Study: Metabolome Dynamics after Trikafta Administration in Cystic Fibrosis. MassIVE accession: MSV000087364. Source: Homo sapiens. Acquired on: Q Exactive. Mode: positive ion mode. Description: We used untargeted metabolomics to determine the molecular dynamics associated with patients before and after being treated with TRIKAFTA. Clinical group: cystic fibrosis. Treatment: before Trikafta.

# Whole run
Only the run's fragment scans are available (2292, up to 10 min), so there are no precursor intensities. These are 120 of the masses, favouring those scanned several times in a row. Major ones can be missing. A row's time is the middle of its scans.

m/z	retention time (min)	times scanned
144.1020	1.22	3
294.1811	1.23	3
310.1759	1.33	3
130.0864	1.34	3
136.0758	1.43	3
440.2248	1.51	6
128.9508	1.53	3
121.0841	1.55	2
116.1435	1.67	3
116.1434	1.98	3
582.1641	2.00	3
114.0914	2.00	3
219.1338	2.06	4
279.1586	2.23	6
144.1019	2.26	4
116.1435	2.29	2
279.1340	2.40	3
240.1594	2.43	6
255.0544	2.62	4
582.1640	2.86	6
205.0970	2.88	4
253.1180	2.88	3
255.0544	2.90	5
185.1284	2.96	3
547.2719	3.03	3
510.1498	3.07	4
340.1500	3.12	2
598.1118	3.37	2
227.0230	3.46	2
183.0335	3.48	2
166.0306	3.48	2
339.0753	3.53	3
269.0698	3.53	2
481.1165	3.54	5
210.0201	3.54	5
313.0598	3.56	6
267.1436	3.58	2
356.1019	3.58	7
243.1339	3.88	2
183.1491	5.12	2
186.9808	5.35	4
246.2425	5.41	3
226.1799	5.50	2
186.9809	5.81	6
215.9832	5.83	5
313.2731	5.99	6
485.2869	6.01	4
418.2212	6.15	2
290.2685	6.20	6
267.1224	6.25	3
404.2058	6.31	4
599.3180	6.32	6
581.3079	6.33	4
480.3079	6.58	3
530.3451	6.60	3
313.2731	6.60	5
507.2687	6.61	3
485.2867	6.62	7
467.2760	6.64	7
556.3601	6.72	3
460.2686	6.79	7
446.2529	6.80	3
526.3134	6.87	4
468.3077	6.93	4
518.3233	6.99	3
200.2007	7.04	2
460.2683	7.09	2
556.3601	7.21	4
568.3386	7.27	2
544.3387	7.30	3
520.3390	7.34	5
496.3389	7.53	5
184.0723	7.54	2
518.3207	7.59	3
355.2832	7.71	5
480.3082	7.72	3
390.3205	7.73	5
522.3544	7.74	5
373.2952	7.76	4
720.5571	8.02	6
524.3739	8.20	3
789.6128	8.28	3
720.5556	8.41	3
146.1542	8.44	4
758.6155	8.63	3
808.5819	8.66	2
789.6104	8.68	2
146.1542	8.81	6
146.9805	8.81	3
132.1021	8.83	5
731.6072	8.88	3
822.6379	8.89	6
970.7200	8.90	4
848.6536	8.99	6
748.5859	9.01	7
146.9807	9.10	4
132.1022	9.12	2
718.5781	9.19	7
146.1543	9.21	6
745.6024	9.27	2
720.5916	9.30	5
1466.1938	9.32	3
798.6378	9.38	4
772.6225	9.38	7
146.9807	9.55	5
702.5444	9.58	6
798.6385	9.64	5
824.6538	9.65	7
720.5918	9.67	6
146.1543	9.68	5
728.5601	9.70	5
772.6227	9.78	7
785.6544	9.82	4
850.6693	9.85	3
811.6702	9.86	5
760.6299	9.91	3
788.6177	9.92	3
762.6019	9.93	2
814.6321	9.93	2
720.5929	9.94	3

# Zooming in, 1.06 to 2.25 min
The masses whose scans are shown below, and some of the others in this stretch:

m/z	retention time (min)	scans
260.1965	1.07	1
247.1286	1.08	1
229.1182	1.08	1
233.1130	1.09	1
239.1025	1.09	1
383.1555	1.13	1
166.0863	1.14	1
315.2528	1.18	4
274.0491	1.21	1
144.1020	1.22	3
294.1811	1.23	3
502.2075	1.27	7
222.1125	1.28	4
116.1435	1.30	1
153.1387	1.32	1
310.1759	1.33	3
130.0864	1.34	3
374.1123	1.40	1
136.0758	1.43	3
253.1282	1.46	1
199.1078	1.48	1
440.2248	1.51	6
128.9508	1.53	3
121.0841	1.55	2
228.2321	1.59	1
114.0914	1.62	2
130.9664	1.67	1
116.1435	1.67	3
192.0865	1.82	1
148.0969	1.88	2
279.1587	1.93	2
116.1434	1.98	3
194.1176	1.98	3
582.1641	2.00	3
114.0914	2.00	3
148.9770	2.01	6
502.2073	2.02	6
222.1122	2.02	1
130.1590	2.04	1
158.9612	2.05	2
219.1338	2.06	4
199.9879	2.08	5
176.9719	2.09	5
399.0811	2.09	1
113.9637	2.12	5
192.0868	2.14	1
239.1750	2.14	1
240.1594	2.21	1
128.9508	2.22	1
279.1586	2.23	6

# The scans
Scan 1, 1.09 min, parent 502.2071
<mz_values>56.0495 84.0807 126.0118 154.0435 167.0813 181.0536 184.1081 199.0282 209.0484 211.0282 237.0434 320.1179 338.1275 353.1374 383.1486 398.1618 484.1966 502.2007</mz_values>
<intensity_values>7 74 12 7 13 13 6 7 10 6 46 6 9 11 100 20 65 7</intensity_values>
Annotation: Likely formula C19H31N7O7S ([M+H]+, ion C19H32N7O7S+). Estimated probability 0.71.
Ranked candidates for C19H31N7O7S [M+H]+: CC(N)C(NC(=O)C(=NOC(C)(C)C(=O)O)c1csc(N)n1)C(=O)NCCCCC(N)C(=O)O (in silico) 12% | CC(N)C(NC(=O)C(=NOC(C)(C)C(=O)O)c1csc(N)n1)C(=O)NC(CCCCN)C(=O)O (in silico) 4% | not listed 84%
Annotated peaks: 56.0495 C3H6N+ | 84.0807 C5H10N+ | 126.0118 C4H4N3S+ | 154.0435 C6H8N3S+ | 167.0813 C8H11N2O2+ | 184.1081 C8H14N3O2+ | 383.1486 C15H23N6O4S+ | 398.1618 C15H24N7O4S+ | 484.1966 C19H30N7O6S+ (H2O lost)

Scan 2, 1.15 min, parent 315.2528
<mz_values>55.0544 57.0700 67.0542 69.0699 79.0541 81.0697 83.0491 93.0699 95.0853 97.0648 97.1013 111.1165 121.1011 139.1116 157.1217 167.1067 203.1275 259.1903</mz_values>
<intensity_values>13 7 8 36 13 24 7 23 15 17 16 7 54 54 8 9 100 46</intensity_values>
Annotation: Level 2: Dibutyl sebacate | C18H34O4 | [M+H]+ | CCCCOC(=O)CCCCCCCCC(=O)OCCCC. Compound class: Fatty Acyls.
Annotated peaks: 55.0544 C4H7+ | 57.0700 C4H9+ (*CCCC) | 67.0542 C5H7+ | 69.0699 C5H9+ | 79.0541 C6H7+ | 81.0697 C6H9+ | 83.0491 C5H7O+ | 93.0699 C7H9+ | 95.0853 C7H11+ | 97.0648 C6H9O+ | 97.1013 C7H13+ | 111.1165 C8H15+ | 121.1011 C9H13+ | 139.1116 C9H15O+ | 157.1217 C9H17O2+ (*CCCCC(=O)OCCCC) | 167.1067 C10H15O2+ | 203.1275 C10H19O4+ | 259.1903 C14H27O4+ (*OC(=O)CCCCCCCCC(=O)OCCCC)

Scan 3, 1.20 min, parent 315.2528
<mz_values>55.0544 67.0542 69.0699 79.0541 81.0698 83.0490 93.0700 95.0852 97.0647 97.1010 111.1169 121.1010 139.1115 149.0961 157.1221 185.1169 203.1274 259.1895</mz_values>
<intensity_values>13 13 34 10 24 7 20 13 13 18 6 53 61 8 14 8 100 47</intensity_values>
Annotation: Putatively Dibutyl sebacate (C18H34O4, [M+H]+): CCCCOC(=O)CCCCCCCCC(=O)OCCCC. Compound class: Lipids and lipid-like molecules / Fatty Acyls.
Annotated peaks: 55.0544 C4H7+ | 67.0542 C5H7+ | 69.0699 C5H9+ | 79.0541 C6H7+ | 81.0698 C6H9+ | 83.0490 C5H7O+ | 93.0700 C7H9+ | 95.0852 C7H11+ | 97.0647 C6H9O+ | 97.1010 C7H13+ | 111.1169 C8H15+ | 121.1010 C9H13+ | 139.1115 C9H15O+ | 149.0961 C10H13O+ | 157.1221 C9H17O2+ (*CCCCC(=O)OCCCC) | 185.1169 C10H17O3+ | 203.1274 C10H19O4+ | 259.1895 C14H27O4+ (*OC(=O)CCCCCCCCC(=O)OCCCC)

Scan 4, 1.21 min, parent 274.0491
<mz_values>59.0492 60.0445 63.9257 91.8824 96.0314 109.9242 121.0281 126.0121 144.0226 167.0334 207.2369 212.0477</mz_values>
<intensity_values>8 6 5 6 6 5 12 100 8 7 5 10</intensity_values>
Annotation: [M+H]+ of C9H11N3O5S; best candidate, uncertain: CC(C)(ON=C(C(=O)O)c1csc(N)n1)C(=O)O. Estimated probability 0.57.
Ranked candidates for C9H11N3O5S [M+H]+: CC(C)(ON=C(C(=O)O)c1csc(N)n1)C(=O)O 57% | not listed 43%
Annotated peaks: 59.0492 C3H7O+ | 60.0445 C2H6NO+ | 121.0281 C7H5O2+ | 126.0121 C4H4N3S+ | 144.0226 C4H6N3OS+ | 167.0334 C8H7O4+ | 212.0477 C8H10N3O2S+ (CH2O3 lost)

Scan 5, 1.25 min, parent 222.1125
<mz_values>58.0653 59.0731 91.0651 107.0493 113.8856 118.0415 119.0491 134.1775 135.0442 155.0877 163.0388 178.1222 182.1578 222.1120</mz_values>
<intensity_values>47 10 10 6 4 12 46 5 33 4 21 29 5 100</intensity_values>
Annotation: Ion formula C12H16NO3+; adduct and structure open. Estimated probability 1.00.
Annotated peaks: 58.0653 C3H8N+ | 107.0493 C7H7O+ | 118.0415 C8H6O+• | 119.0491 C8H7O+ | 135.0442 C8H7O2+ (C4H9NO lost) | 163.0388 C9H7O3+ (C3H9N lost) | 178.1222 C11H16NO+ (CO2 lost) | 222.1120 precursor

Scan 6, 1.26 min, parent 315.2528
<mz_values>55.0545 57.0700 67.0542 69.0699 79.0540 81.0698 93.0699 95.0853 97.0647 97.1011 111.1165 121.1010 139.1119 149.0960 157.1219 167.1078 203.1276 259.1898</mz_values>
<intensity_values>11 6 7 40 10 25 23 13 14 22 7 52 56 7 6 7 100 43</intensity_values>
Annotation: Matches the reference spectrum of Dibutyl sebacate. Formula C18H34O4, ion [M+H]+, structure CCCCOC(=O)CCCCCCCCC(=O)OCCCC. (Lipids and lipid-like molecules / Fatty Acyls).
Annotated peaks: 55.0545 C4H7+ | 57.0700 C4H9+ (*CCCC) | 67.0542 C5H7+ | 69.0699 C5H9+ | 79.0540 C6H7+ | 81.0698 C6H9+ | 93.0699 C7H9+ | 95.0853 C7H11+ | 97.0647 C6H9O+ | 97.1011 C7H13+ | 111.1165 C8H15+ | 121.1010 C9H13+ | 139.1119 C9H15O+ | 149.0960 C10H13O+ | 157.1219 C9H17O2+ (*CCCCC(=O)OCCCC) | 203.1276 C10H19O4+ | 259.1898 C14H27O4+ (*OC(=O)CCCCCCCCC(=O)OCCCC)

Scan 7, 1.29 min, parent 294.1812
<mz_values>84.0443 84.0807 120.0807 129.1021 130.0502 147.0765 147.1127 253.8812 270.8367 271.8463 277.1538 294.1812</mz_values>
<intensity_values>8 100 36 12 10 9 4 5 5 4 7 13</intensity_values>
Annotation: Likely formula C15H23N3O3 ([M+H]+, ion C15H24N3O3+). Estimated probability 0.98. Class: Carboxylic acids and derivatives.
Ranked candidates for C15H23N3O3 [M+H]+: Lysylphenylalanine, NCCCCC(N)C(=O)NC(Cc1ccccc1)C(=O)O 47% | phenylalanyllysine, NCCCCC(NC(=O)C(N)Cc1ccccc1)C(=O)O 11% | not listed 42%
Annotated peaks: 84.0443 C4H6NO+ | 84.0807 C5H10N+ | 120.0807 C8H10N+ | 129.1021 C6H13N2O+ | 130.0502 C5H8NO3+ | 147.0765 C5H11N2O3+ | 147.1127 C6H15N2O2+ | 277.1538 C15H21N2O3+ (NH3 lost) | 294.1812 precursor

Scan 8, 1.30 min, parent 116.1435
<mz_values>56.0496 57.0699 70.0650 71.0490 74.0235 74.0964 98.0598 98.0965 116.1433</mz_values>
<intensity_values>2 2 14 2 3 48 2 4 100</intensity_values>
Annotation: Likely formula C7H17N ([M+H]+, ion C7H18N+). Estimated probability 0.95. Class: Organonitrogen compounds.
Ranked candidates for C7H17N [M+H]+: N,N-diethylpropan-2-amine, CCN(CC)C(C)C 10% | CCCN(CC)CC 6% | not listed 84%
Annotated peaks: 57.0699 C4H9+ (C3H9N lost) | 74.0964 C4H12N+ (C3H6 lost) | 116.1433 precursor

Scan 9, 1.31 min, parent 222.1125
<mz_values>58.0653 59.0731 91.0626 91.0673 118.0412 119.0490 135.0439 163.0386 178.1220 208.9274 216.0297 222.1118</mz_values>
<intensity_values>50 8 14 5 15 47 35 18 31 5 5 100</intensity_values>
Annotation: Ion formula C12H16NO3+; adduct and structure open. Estimated probability 1.00.
Annotated peaks: 58.0653 C3H8N+ | 118.0412 C8H6O+• | 119.0490 C8H7O+ | 135.0439 C8H7O2+ (C4H9NO lost) | 163.0386 C9H7O3+ (C3H9N lost) | 178.1220 C11H16NO+ (CO2 lost) | 222.1118 precursor

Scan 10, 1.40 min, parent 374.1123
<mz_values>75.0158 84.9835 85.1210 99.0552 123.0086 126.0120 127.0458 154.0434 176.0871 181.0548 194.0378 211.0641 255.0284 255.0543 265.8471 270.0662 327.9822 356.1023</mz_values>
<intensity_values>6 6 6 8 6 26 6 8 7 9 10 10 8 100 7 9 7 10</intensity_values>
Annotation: [M+H]+ of C13H19N5O6S; best candidate, uncertain: CC(N)C(NC(=O)C(=NOC(C)(C)C(=O)O)c1csc(N)n1)C(=O)O. Estimated probability 0.65. Class: Carboxylic acids and derivatives.
Ranked candidates for C13H19N5O6S [M+H]+: CC(N)C(NC(=O)C(=NOC(C)(C)C(=O)O)c1csc(N)n1)C(=O)O 65% | not listed 35%
Annotated peaks: 99.0552 C4H7N2O+ | 126.0120 C4H4N3S+ | 154.0434 C6H8N3S+ | 181.0548 C7H9N4S+ | 194.0378 C8H8N3OS+ | 255.0543 C9H11N4O3S+ | 270.0662 C9H12N5O3S+ | 356.1023 C13H18N5O5S+ (H2O lost)

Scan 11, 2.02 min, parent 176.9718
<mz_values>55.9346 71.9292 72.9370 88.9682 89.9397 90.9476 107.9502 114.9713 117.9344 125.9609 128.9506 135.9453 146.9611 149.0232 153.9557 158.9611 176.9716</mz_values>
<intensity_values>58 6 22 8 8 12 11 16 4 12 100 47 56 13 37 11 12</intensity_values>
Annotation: Reads as inorganic or metal-containing ion. Estimated probability 0.80.

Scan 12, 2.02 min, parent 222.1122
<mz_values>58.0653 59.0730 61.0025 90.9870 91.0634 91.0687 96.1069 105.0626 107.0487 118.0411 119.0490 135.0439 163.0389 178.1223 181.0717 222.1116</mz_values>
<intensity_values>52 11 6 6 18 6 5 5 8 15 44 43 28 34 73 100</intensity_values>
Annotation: Ion formula C12H16NO3+; adduct and structure open. Estimated probability 1.00.
Annotated peaks: 58.0653 C3H8N+ | 107.0487 C7H7O+ | 118.0411 C8H6O+• | 119.0490 C8H7O+ | 135.0439 C8H7O2+ (C4H9NO lost) | 163.0389 C9H7O3+ (C3H9N lost) | 178.1223 C11H16NO+ (CO2 lost) | 222.1116 precursor

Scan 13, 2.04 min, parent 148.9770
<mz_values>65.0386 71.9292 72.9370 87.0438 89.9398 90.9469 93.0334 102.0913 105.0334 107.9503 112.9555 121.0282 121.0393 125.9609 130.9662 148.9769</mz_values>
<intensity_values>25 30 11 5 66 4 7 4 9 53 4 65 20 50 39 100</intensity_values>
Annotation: Reads as inorganic or metal-containing ion. Estimated probability 0.80.

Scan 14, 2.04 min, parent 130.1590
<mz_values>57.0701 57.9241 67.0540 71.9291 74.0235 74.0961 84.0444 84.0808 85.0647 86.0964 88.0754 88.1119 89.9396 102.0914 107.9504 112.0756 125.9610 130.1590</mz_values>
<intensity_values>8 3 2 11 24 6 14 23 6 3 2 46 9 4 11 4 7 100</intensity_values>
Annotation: Ion formula probably C8H20N+.

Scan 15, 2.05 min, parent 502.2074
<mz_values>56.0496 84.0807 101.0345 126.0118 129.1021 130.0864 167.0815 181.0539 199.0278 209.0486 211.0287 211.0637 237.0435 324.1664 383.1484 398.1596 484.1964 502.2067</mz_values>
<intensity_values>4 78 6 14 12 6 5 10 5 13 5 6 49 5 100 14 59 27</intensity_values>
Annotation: Likely formula C19H31N7O7S ([M+H]+, ion C19H32N7O7S+). Estimated probability 0.70.
Ranked candidates for C19H31N7O7S [M+H]+: CC(N)C(NC(=O)C(=NOC(C)(C)C(=O)O)c1csc(N)n1)C(=O)NCCCCC(N)C(=O)O (in silico) 12% | CC(N)C(NC(=O)C(=NOC(C)(C)C(=O)O)c1csc(N)n1)C(=O)NC(CCCCN)C(=O)O (in silico) 4% | not listed 84%
Annotated peaks: 56.0496 C3H6N+ | 84.0807 C5H10N+ | 101.0345 C3H5N2O2+ | 126.0118 C4H4N3S+ | 129.1021 C6H13N2O+ | 130.0864 C6H12NO2+ | 167.0815 C8H11N2O2+ | 324.1664 C14H22N5O4+ | 383.1484 C15H23N6O4S+ | 398.1596 C15H24N7O4S+ | 484.1964 C19H30N7O6S+ (H2O lost) | 502.2067 precursor

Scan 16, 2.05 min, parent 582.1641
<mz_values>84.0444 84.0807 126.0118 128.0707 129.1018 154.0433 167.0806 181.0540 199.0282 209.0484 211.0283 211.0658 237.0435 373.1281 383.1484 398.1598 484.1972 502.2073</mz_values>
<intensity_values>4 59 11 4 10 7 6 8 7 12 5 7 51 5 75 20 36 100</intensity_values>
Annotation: [M+H]+ of C19H31N7O10S2; best candidate, uncertain: aztreonyl-lysine, CC(NS(=O)(=O)O)C(NC(=O)C(=NOC(C)(C)C(=O)O)c1csc(N)n1)C(=O)NCCCCC(N)C(=O)O. Estimated probability 0.55.
Ranked candidates for C19H31N7O10S2 [M+H]+: aztreonyl-lysine, CC(NS(=O)(=O)O)C(NC(=O)C(=NOC(C)(C)C(=O)O)c1csc(N)n1)C(=O)NCCCCC(N)C(=O)O 55% | not listed 45%
Annotated peaks: 84.0444 C4H6NO+ | 84.0807 C5H10N+ | 126.0118 C4H4N3S+ | 128.0707 C6H10NO2+ | 129.1018 C6H13N2O+ | 154.0433 C6H8N3S+ | 167.0806 C8H11N2O2+ | 181.0540 C7H9N4S+ | 484.1972 C19H30N7O6S+ (H2O4S lost) | 502.2073 C19H32N7O7S+ (SO3 lost)

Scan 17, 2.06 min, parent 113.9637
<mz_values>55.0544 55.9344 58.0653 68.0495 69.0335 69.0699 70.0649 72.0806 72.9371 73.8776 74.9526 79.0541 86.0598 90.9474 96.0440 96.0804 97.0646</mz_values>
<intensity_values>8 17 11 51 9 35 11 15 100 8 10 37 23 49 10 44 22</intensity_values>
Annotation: Likely iron adduct ion: FeC2H4NO+. Estimated probability 0.97.

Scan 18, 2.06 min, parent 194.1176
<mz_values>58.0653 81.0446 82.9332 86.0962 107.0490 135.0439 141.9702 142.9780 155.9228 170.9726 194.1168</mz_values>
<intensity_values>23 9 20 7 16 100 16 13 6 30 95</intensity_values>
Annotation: Likely formula C11H15NO2 ([M+H]+, ion C11H16NO2+). This scan alone may not settle the call. Estimated probability 0.83.
Annotated peaks: 58.0653 C3H8N+ | 86.0962 C5H12N+ | 107.0490 C7H7O+ (C4H9NO lost) | 135.0439 C8H7O2+ (C3H9N lost) | 194.1168 precursor

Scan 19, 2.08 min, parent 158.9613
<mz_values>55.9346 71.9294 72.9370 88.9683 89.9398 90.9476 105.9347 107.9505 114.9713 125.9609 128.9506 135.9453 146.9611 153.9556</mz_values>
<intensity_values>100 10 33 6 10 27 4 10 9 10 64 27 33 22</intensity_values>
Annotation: Reads as salt cluster ion. Estimated probability 0.80.

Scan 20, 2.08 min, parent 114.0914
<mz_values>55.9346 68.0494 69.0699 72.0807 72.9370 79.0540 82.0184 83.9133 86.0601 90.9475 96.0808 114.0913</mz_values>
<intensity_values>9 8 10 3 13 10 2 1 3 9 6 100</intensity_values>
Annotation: Likely formula C6H11NO ([M+H]+, ion C6H12NO+). Estimated probability 0.73.
Ranked candidates for C6H11NO [M+H]+: Caprolactam, OC1=NCCCCC1 43% | cyclopentanecarboxamide, NC(=O)C1CCCC1 3% | 2-hydroxyhexanenitrile, CCCCC(O)C#N 3% | not listed 51%
Annotated peaks: 68.0494 C4H6N+ (C2H6O lost) | 69.0699 C5H9+ (CH3NO lost) | 72.0807 C4H10N+ (C2H2O lost) | 79.0540 C6H7+ (H2O + NH3 lost) | 86.0601 C4H8NO+ (C2H4 lost) | 96.0808 C6H10N+ (H2O lost) | 114.0913 precursor

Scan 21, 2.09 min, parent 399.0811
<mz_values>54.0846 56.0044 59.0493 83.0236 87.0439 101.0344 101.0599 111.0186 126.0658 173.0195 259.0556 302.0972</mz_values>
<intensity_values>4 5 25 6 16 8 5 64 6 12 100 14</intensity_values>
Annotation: Fragments with one fitting formula: 111.0186 C4H3N2O2+, 87.0439 C4H7O2+, 83.0236 C3H3N2O+, 59.0493 C3H7O+. Ranked ion formulas (unconfirmed): C13H16N6O7P+ 0.32. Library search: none.

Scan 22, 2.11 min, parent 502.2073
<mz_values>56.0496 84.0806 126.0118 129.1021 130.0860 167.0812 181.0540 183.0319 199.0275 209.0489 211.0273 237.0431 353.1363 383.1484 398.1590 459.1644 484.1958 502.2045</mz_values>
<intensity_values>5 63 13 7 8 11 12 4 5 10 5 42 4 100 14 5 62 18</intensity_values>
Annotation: Likely formula C19H31N7O7S ([M+H]+, ion C19H32N7O7S+). Estimated probability 0.71.
Ranked candidates for C19H31N7O7S [M+H]+: CC(N)C(NC(=O)C(=NOC(C)(C)C(=O)O)c1csc(N)n1)C(=O)NCCCCC(N)C(=O)O (in silico) 12% | CC(N)C(NC(=O)C(=NOC(C)(C)C(=O)O)c1csc(N)n1)C(=O)NC(CCCCN)C(=O)O (in silico) 4% | not listed 84%
Annotated peaks: 56.0496 C3H6N+ | 84.0806 C5H10N+ | 126.0118 C4H4N3S+ | 129.1021 C6H13N2O+ | 130.0860 C6H12NO2+ | 167.0812 C8H11N2O2+ | 181.0540 C7H9N4S+ | 183.0319 C5H11O5S+ | 383.1484 C15H23N6O4S+ | 459.1644 C17H27N6O7S+ (C2H5N lost) | 484.1958 C19H30N7O6S+ (H2O lost) | 502.2045 precursor

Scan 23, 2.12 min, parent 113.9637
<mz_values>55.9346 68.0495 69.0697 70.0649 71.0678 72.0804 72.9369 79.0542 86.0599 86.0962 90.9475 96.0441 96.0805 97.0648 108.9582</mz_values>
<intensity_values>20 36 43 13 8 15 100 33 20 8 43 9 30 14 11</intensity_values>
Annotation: Likely iron adduct ion: FeC2H4NO+. Estimated probability 0.97.

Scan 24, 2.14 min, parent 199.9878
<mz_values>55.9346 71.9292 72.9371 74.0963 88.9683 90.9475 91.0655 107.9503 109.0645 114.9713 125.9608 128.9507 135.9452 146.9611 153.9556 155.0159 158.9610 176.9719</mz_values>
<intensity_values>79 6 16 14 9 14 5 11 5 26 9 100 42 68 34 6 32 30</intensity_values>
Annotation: Reads as inorganic or metal-containing ion. Estimated probability 0.80.

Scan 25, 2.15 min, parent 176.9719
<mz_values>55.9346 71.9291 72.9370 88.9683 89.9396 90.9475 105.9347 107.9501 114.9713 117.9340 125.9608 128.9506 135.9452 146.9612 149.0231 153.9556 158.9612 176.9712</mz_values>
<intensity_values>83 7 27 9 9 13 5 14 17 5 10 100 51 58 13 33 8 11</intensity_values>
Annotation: Reads as inorganic or metal-containing ion. Estimated probability 0.80.

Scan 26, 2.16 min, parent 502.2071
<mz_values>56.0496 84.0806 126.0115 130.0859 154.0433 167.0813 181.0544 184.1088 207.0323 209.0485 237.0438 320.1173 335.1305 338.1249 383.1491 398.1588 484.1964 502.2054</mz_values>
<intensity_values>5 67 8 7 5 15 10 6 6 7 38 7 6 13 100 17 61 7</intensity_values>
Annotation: Likely formula C19H31N7O7S ([M+H]+, ion C19H32N7O7S+). Estimated probability 0.70.
Ranked candidates for C19H31N7O7S [M+H]+: CC(N)C(NC(=O)C(=NOC(C)(C)C(=O)O)c1csc(N)n1)C(=O)NCCCCC(N)C(=O)O (in silico) 12% | CC(N)C(NC(=O)C(=NOC(C)(C)C(=O)O)c1csc(N)n1)C(=O)NC(CCCCN)C(=O)O (in silico) 4% | not listed 84%
Annotated peaks: 56.0496 C3H6N+ | 84.0806 C5H10N+ | 126.0115 C4H4N3S+ | 130.0859 C6H12NO2+ | 154.0433 C6H8N3S+ | 167.0813 C8H11N2O2+ | 181.0544 C7H9N4S+ | 383.1491 C15H23N6O4S+ | 484.1964 C19H30N7O6S+ (H2O lost) | 502.2054 precursor

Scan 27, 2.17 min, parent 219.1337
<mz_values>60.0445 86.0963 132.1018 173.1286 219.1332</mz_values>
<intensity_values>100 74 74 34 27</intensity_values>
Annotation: Tentatively Serylleucine, CC(C)CC(NC(=O)C(N)CO)C(=O)O or a related isomer (C9H18N2O4, [M+H]+). Estimated probability 0.65. Class: Carboxylic acids and derivatives.
Annotated peaks: 60.0445 C2H6NO+ | 86.0963 C5H12N+ | 132.1018 C6H14NO2+ (C3H5NO2 lost) | 173.1286 C8H17N2O2+ (CH2O2 lost) | 219.1332 precursor

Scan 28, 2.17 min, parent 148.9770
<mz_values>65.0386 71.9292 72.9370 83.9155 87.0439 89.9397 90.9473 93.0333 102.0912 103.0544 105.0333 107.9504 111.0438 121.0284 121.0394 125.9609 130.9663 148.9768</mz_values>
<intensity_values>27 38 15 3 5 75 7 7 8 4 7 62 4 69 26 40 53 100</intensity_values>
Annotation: Reads as inorganic or metal-containing ion. Estimated probability 0.80.

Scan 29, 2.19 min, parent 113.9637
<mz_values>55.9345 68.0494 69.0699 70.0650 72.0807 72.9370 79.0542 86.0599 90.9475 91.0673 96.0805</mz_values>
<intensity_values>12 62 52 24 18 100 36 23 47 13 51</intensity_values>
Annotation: Likely iron adduct ion: FeC2H4NO+. Estimated probability 0.97.

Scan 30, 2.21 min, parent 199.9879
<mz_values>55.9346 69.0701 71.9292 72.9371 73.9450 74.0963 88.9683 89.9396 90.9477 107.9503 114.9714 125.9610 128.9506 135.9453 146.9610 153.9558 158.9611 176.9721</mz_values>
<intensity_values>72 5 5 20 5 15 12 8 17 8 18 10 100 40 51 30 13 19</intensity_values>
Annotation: Reads as inorganic or metal-containing ion. Estimated probability 0.80.

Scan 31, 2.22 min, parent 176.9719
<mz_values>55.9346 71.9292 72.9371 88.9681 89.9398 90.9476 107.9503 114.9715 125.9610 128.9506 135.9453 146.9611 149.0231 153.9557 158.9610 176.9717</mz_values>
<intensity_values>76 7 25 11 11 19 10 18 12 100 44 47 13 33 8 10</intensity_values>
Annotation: Reads as inorganic or metal-containing ion. Estimated probability 0.80.

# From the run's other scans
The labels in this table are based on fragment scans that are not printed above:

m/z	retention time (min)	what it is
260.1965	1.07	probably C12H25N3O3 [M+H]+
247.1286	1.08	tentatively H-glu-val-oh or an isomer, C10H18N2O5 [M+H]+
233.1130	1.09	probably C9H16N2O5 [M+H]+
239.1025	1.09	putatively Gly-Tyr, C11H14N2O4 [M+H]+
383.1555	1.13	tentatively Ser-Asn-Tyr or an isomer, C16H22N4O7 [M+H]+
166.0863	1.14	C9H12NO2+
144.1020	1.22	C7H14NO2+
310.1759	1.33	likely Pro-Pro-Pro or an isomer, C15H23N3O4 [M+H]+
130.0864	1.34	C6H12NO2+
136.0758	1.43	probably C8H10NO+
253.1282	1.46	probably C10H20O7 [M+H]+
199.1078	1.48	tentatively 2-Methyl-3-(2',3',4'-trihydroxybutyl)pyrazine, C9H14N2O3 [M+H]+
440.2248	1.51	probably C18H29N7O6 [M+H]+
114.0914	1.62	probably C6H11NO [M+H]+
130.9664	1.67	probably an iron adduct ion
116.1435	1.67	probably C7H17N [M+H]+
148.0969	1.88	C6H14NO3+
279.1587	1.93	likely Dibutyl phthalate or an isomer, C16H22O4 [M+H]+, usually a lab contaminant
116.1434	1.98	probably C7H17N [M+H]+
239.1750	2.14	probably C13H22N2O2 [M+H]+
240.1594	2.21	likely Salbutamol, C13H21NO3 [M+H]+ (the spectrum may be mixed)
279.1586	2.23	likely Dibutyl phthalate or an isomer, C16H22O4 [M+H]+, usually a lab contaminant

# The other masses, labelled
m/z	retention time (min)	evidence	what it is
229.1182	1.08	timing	probably [M+H-H2O]+ of the molecule that gives 247.1286 (tentatively H-glu-val-oh or an isomer)
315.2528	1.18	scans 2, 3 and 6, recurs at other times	putatively Dibutyl sebacate, C18H34O4 [M+H]+, usually a lab contaminant (perhaps background, or a peak's tail)
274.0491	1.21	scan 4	tentatively CC(C)(ON=C(C(=O)O)c1csc(N)n1)C(=O)O, C9H11N3O5S [M+H]+
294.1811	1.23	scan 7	probably C15H23N3O3 [M+H]+
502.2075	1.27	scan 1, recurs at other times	probably C19H31N7O7S [M+H]+ (perhaps background, or a peak's tail)
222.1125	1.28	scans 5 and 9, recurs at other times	C12H16NO3+ (perhaps background, or a peak's tail)
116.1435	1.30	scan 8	probably C7H17N [M+H]+
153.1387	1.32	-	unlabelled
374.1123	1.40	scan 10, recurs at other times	tentatively CC(N)C(NC(=O)C(=NOC(C)(C)C(=O)O)c1csc(N)n1)C(=O)O, C13H19N5O6S [M+H]+ (perhaps background, or a peak's tail)
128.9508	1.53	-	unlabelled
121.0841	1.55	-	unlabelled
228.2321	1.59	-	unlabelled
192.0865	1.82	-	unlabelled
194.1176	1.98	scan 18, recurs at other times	probably C11H15NO2 [M+H]+ (perhaps background, or a peak's tail)
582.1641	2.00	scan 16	tentatively aztreonyl-lysine, C19H31N7O10S2 [M+H]+
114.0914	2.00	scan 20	probably C6H11NO [M+H]+
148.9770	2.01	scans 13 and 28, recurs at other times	probably an inorganic or metal-containing ion (perhaps background, or a peak's tail)
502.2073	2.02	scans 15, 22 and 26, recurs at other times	probably C19H31N7O7S [M+H]+ (perhaps background, or a peak's tail)
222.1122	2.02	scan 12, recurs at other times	C12H16NO3+ (perhaps background, or a peak's tail)
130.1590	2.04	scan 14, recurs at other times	tentatively C8H20N+ (perhaps background, or a peak's tail)
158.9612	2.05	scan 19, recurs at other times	probably a salt cluster ion (perhaps background, or a peak's tail)
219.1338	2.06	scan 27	tentatively Serylleucine or an isomer, C9H18N2O4 [M+H]+
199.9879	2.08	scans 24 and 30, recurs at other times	probably an inorganic or metal-containing ion (perhaps background, or a peak's tail)
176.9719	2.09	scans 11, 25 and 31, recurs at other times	probably an inorganic or metal-containing ion (perhaps background, or a peak's tail)
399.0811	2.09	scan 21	unlabelled
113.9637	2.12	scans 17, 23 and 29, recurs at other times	probably an iron adduct ion (perhaps background, or a peak's tail)
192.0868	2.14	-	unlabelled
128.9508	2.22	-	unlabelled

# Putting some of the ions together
- At 1.08 min, 2 masses probably come from one molecule, tentatively H-glu-val-oh or an isomer (C10H18N2O5): 247.1286 [M+H]+ and 229.1182 [M+H-H2O]+.